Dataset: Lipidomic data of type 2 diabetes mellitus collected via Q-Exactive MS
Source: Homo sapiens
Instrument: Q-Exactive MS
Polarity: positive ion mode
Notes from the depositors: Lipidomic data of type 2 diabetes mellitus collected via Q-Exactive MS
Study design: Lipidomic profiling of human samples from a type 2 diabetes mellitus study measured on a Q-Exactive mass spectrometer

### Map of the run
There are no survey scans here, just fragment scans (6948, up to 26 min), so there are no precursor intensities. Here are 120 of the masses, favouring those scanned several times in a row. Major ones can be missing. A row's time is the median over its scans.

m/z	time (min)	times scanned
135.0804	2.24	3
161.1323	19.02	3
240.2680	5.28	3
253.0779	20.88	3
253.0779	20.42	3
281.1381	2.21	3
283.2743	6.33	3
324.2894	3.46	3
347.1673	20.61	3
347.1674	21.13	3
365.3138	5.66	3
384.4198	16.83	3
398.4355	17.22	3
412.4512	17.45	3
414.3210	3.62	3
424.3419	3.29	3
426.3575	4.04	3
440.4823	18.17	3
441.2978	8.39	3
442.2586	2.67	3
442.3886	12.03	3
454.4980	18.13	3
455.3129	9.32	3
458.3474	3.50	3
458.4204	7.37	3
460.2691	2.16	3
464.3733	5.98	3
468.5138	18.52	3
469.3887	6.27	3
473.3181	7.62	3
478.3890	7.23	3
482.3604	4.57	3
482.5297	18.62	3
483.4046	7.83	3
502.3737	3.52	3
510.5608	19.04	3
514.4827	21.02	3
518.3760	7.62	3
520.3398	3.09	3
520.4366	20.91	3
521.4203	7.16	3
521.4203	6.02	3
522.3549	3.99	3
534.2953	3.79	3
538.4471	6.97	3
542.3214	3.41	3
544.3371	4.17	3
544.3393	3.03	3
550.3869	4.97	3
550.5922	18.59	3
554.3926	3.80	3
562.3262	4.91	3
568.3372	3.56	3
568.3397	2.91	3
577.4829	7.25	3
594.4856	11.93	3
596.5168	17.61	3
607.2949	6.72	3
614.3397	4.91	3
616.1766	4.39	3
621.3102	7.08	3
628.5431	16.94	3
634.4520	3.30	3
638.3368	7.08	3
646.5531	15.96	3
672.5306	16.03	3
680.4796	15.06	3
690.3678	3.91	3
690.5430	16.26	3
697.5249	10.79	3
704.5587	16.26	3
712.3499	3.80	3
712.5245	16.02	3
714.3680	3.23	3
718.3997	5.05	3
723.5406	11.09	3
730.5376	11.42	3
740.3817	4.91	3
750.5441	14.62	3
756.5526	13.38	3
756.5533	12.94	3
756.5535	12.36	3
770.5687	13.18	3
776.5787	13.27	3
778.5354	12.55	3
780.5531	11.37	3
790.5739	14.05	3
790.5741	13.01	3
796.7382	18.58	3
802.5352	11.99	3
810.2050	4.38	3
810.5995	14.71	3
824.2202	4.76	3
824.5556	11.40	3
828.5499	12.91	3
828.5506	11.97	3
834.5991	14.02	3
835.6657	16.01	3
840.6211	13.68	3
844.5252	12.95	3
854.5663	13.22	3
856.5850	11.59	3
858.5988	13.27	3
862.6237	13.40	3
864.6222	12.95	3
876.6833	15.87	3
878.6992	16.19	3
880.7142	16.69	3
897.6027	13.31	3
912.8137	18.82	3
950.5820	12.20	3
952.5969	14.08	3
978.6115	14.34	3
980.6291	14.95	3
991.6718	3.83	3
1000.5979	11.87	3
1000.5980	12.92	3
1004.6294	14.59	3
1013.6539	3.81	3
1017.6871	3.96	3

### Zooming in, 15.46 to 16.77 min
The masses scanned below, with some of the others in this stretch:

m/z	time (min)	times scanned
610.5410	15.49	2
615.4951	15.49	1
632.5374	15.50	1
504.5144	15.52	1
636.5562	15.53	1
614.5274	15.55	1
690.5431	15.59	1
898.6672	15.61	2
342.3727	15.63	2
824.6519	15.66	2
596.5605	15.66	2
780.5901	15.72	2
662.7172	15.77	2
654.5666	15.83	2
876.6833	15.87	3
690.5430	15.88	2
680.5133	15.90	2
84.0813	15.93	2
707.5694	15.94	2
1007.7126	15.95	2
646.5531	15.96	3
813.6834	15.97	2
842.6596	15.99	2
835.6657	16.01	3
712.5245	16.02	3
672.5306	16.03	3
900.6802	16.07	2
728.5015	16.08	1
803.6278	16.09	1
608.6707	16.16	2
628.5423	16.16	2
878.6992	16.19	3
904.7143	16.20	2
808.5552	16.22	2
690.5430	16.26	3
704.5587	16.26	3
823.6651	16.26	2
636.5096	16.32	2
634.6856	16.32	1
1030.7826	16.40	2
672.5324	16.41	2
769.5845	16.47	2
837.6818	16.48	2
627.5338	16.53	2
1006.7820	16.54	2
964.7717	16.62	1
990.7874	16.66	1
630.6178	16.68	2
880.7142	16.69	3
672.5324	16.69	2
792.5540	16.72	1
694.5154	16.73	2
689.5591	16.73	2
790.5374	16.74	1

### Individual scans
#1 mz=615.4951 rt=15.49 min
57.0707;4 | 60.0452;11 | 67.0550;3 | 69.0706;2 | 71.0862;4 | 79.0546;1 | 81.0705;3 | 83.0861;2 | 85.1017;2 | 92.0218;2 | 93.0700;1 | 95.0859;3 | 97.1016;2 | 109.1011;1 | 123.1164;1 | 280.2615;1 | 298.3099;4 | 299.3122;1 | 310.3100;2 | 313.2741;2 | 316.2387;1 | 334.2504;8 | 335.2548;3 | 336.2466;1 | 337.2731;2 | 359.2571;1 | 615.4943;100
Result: The ion is C37H68NaO5+. (p = 0.97).
Annotated peaks: 57.0707: C4H9+ | 67.0550: C5H7+ | 69.0706: C5H9+ | 71.0862: C5H11+ | 79.0546: C6H7+ | 81.0705: C6H9+ | 83.0861: C6H11+ | 85.1017: C6H13+ | 93.0700: C7H9+ | 95.0859: C7H11+ | 97.1016: C7H13+ | 109.1011: C8H13+ | 123.1164: C9H15+ | 313.2741: C19H37O3+ | 334.2504: C21H34O3+• | 337.2731: C19H38NaO3+ | 359.2571: C21H36NaO3+ | 615.4943: C37H68NaO5+ precursor

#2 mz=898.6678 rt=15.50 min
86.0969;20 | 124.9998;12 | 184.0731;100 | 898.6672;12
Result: Ion C54H93NO7P+, likely [M+H-H2O]+ of C54H94NO8P; structure open. (p = 0.77).
Annotated peaks: 86.0969: C5H12N+ | 124.9998: C2H6O4P+ | 184.0731: C5H15NO4P+ | 898.6672: C54H93NO7P+ precursor

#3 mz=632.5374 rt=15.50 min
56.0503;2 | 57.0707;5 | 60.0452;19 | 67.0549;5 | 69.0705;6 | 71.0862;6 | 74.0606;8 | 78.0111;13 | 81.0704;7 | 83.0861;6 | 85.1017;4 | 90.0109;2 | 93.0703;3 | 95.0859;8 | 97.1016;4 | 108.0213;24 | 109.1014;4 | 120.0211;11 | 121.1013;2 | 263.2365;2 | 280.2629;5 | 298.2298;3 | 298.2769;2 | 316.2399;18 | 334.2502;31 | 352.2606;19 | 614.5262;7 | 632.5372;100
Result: Small ions: 121.1013 C9H13+, 109.1014 C8H13+, 97.1016 C7H13+, 95.0859 C7H11+, 93.0703 C7H9+, 85.1017 C6H13+, 83.0861 C6H11+, 81.0704 C6H9+, 74.0606 C3H8NO+, 71.0862 C5H11+, 69.0705 C5H9+, 67.0549 C5H7+. No confident formula. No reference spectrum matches.

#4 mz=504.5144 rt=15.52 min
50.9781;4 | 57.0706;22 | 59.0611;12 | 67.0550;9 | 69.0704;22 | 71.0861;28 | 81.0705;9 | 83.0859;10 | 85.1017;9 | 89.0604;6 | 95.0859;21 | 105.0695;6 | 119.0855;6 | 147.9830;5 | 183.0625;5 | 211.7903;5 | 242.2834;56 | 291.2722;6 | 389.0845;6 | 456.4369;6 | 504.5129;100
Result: Ion formula probably C34H66NO+. (p = 0.71).
Annotated peaks: 57.0706: C4H9+ | 67.0550: C5H7+ | 69.0704: C5H9+ | 71.0861: C5H11+ | 81.0705: C6H9+ | 83.0859: C6H11+ | 85.1017: C6H13+ | 95.0859: C7H11+ | 105.0695: C8H9+ | 119.0855: C9H11+ | 504.5129: C34H66NO+ precursor

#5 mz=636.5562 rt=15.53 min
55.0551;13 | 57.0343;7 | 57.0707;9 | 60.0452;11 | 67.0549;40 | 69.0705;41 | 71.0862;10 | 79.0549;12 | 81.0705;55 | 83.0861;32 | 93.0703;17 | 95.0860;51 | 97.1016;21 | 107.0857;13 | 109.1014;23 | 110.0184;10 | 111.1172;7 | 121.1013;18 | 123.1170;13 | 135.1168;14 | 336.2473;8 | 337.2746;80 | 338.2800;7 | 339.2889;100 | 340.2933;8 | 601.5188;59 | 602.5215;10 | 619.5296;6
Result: The ion is C39H74NO5+. (p = 1.00).
Annotated peaks: 55.0551: C4H7+ | 57.0343: C3H5O+ | 57.0707: C4H9+ | 67.0549: C5H7+ | 69.0705: C5H9+ | 71.0862: C5H11+ | 79.0549: C6H7+ | 81.0705: C6H9+ | 83.0861: C6H11+ | 93.0703: C7H9+ | 95.0860: C7H11+ | 97.1016: C7H13+ | 107.0857: C8H11+ | 109.1014: C8H13+ | 111.1172: C8H15+ | 121.1013: C9H13+ | 123.1170: C9H15+ | 135.1168: C10H15+ | 337.2746: C21H37O3+ | 601.5188: C39H69O4+ (loss of H2O + NH3) | 619.5296: C39H71O5+ (loss of NH3)

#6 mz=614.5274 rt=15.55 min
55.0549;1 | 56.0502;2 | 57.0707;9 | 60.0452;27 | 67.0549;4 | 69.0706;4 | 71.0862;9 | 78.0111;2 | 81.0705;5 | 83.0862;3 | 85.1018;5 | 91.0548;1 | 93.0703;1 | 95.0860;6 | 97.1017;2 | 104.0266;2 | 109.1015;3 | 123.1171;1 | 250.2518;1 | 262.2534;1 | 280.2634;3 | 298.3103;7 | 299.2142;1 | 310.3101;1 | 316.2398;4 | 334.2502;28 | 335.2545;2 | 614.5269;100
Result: Small ions: 109.1015 C8H13+, 97.1017 C7H13+, 95.0860 C7H11+, 85.1018 C6H13+, 83.0862 C6H11+, 81.0705 C6H9+, 71.0862 C5H11+, 69.0706 C5H9+, 67.0549 C5H7+. No confident formula. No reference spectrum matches.

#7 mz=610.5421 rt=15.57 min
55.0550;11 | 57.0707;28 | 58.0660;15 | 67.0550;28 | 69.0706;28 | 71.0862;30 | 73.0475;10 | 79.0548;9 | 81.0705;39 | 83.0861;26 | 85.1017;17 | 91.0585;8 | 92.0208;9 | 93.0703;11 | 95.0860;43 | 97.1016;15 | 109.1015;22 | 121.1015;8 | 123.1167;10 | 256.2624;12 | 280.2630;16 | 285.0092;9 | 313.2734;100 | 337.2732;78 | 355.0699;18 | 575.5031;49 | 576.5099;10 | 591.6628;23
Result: Ion formula probably C37H72NO5+. (p = 0.80).
Annotated peaks: 55.0550: C4H7+ | 57.0707: C4H9+ | 67.0550: C5H7+ | 69.0706: C5H9+ | 71.0862: C5H11+ | 79.0548: C6H7+ | 81.0705: C6H9+ | 83.0861: C6H11+ | 85.1017: C6H13+ | 93.0703: C7H9+ | 95.0860: C7H11+ | 97.1016: C7H13+ | 109.1015: C8H13+ | 121.1015: C9H13+ | 123.1167: C9H15+ | 575.5031: C37H67O4+ (loss of H2O + NH3)

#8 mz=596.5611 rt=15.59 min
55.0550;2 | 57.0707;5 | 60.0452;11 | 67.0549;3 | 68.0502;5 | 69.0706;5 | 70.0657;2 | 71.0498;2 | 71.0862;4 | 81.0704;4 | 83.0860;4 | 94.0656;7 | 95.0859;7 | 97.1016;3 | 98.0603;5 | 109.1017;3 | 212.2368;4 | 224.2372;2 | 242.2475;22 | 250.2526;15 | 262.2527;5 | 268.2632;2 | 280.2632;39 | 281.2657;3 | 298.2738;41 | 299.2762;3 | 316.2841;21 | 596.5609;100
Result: Ion formula probably C37H74NO4+. (p = 0.76).
Annotated peaks: 55.0550: C4H7+ | 57.0707: C4H9+ | 60.0452: C2H6NO+ | 67.0549: C5H7+ | 68.0502: C4H6N+ | 69.0706: C5H9+ | 70.0657: C4H8N+ | 71.0498: C4H7O+ | 71.0862: C5H11+ | 81.0704: C6H9+ | 83.0860: C6H11+ | 94.0656: C6H8N+ | 95.0859: C7H11+ | 97.1016: C7H13+ | 98.0603: C5H8NO+ | 109.1017: C8H13+ | 224.2372: C15H30N+ | 250.2526: C17H32N+ | 262.2527: C18H32N+ | 298.2738: C18H36NO2+ | 596.5609: C37H74NO4+ precursor

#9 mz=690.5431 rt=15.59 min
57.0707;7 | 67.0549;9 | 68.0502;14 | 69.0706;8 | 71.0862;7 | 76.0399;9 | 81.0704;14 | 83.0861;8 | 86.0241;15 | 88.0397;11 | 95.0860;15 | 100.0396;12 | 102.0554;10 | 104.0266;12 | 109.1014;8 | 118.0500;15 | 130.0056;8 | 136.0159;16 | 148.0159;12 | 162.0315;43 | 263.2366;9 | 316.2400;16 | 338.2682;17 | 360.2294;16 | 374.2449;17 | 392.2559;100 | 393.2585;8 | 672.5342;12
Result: Losses from the precursor: H2O to 672.5342. Small ions: 118.0500 C4H8NO3+, 109.1014 C8H13+, 102.0554 C4H8NO2+, 100.0396 C4H6NO2+, 95.0860 C7H11+, 88.0397 C3H6NO2+, 86.0241 C3H4NO2+, 83.0861 C6H11+, 81.0704 C6H9+, 76.0399 C2H6NO2+, 71.0862 C5H11+, 69.0706 C5H9+, 68.0502 C4H6N+, 67.0549 C5H7+. Tentative formulas, best first: C43H73NNaO4+ 0.12. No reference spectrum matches.

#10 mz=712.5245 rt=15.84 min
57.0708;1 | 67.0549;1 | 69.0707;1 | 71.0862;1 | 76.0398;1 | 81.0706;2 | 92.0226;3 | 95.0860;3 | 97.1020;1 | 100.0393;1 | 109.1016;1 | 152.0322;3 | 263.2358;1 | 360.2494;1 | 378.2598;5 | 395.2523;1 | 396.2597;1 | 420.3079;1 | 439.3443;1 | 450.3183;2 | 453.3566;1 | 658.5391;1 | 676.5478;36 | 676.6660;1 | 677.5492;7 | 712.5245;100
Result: Small ions: 95.0860 C7H11+, 81.0706 C6H9+. No confident formula. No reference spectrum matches.

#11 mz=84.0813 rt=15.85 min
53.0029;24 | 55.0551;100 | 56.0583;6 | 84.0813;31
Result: Ion formula probably C5H10N+. (p = 0.85).
Annotated peaks: 55.0551: C4H7+ (loss of CH3N) | 84.0813: C5H10N+ precursor

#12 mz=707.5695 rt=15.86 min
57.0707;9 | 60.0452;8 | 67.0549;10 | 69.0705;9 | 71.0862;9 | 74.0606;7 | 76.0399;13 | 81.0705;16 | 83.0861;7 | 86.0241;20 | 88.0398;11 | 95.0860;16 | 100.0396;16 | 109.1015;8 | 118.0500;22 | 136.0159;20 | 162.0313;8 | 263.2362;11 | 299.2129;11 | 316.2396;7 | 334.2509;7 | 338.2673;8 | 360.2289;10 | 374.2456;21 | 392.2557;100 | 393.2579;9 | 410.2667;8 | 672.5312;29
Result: Small ions: 118.0500 C4H8NO3+, 109.1015 C8H13+, 100.0396 C4H6NO2+, 95.0860 C7H11+, 88.0398 C3H6NO2+, 86.0241 C3H4NO2+, 83.0861 C6H11+, 81.0705 C6H9+, 76.0399 C2H6NO2+, 74.0606 C3H8NO+, 71.0862 C5H11+, 69.0705 C5H9+, 67.0549 C5H7+. No confident formula. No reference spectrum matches.

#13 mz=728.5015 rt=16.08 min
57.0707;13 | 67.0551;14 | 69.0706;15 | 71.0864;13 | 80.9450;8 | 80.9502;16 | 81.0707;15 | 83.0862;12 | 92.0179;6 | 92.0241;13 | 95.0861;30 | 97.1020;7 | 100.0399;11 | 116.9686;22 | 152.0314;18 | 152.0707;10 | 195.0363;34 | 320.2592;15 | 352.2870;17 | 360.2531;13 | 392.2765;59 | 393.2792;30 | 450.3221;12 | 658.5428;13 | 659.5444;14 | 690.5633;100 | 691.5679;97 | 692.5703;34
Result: Small ions: 152.0707 C8H10NO2+, 100.0399 C4H6NO2+, 95.0861 C7H11+, 92.0241 C4H2N3+, 83.0862 C6H11+. No confident formula. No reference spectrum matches.

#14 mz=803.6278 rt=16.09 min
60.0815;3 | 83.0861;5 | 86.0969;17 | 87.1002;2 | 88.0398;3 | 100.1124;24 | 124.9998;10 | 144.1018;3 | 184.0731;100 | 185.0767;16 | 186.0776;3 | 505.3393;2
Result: Small ions: 100.1124 C6H14N+, 86.0969 C5H12N+. No confident formula. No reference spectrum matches.

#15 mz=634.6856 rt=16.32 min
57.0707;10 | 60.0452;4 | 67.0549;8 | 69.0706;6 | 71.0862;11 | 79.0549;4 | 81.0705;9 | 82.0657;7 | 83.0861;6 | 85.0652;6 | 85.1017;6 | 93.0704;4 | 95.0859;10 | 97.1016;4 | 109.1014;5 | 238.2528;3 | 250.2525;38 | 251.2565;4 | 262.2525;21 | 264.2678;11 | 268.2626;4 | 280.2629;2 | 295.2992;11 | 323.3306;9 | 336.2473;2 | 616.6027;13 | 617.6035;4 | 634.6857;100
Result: Small ions: 109.1014 C8H13+, 97.1016 C7H13+, 95.0859 C7H11+, 93.0704 C7H9+, 85.1017 C6H13+, 85.0652 C5H9O+, 83.0861 C6H11+, 82.0657 C5H8N+, 81.0705 C6H9+, 79.0549 C6H7+, 71.0862 C5H11+, 69.0706 C5H9+, 67.0549 C5H7+. No confident formula. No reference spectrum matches.

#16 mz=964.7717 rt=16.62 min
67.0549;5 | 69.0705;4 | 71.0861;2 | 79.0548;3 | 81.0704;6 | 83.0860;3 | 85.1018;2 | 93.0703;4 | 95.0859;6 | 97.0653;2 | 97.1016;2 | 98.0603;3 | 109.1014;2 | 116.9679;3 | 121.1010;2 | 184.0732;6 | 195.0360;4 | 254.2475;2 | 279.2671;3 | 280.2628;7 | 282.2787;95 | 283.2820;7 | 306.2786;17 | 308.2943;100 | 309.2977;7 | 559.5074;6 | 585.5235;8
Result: Small ions: 95.0859 C7H11+, 81.0704 C6H9+. No confident formula. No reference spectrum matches.

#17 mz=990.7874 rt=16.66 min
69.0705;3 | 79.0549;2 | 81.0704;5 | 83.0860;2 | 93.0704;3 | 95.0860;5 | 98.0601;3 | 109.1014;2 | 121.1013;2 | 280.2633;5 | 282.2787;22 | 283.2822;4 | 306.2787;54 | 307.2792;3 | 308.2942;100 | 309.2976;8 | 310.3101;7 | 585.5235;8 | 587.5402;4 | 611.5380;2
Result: Small ions: 95.0860 C7H11+, 81.0704 C6H9+. No confident formula. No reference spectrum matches.

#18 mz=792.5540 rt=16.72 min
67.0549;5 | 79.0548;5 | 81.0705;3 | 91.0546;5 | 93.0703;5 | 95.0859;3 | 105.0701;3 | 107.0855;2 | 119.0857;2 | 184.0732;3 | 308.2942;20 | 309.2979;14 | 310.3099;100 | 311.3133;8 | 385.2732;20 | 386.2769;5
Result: The ion is C45H79NO8P+.

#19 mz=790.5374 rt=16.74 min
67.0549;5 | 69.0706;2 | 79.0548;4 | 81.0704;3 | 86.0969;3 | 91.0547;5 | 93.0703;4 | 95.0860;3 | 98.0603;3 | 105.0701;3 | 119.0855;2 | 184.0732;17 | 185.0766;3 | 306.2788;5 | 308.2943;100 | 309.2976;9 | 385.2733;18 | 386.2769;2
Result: The ion is C45H77NO8P+.

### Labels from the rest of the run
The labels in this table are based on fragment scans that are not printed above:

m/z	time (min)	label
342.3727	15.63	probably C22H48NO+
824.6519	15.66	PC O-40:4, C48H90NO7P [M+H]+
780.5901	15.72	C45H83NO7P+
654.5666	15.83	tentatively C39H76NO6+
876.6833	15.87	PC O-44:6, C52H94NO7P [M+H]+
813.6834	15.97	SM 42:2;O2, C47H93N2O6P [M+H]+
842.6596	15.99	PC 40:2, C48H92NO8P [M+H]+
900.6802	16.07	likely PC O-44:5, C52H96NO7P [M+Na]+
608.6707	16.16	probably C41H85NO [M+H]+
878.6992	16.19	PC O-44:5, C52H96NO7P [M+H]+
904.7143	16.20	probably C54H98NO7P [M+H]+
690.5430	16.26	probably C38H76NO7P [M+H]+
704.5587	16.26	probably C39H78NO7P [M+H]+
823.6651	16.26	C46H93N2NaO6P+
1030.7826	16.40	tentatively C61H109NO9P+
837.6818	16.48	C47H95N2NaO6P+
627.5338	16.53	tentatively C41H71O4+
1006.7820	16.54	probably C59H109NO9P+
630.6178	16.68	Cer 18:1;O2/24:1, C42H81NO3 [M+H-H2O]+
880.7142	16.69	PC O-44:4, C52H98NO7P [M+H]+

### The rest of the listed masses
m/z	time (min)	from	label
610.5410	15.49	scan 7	tentatively C37H72NO5+
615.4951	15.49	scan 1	C37H68NaO5+
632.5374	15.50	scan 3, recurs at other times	unknown (perhaps background, or a peak's tail)
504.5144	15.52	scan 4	tentatively C34H66NO+
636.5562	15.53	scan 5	C39H74NO5+
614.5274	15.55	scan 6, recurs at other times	unknown (perhaps background, or a peak's tail)
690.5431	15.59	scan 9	unknown
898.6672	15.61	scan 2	probably C54H94NO8P [M+H-H2O]+
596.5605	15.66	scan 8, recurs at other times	tentatively C37H74NO4+ (perhaps background, or a peak's tail)
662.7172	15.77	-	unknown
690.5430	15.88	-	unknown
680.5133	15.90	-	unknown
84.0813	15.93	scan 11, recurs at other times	tentatively C5H10N+ (perhaps background, or a peak's tail)
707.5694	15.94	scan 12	unknown
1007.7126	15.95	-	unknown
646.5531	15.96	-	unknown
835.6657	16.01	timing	probably [M+Na]+ of the molecule that gives 813.6834 (SM 42:2;O2)
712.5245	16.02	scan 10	unknown
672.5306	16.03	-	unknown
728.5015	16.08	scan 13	unknown
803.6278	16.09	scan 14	unknown
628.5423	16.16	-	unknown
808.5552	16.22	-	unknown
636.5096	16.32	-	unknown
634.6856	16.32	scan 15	unknown
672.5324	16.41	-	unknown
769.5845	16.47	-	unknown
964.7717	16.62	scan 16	unknown
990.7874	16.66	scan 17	unknown
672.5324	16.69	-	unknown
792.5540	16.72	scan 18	probably C45H79NO8P+
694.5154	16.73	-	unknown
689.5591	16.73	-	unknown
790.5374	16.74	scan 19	probably C45H77NO8P+

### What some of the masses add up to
- At 15.97 min, 2 masses probably come from one molecule, SM 42:2;O2 (C47H93N2O6P): 813.6834 [M+H]+ and 835.6657 [M+Na]+.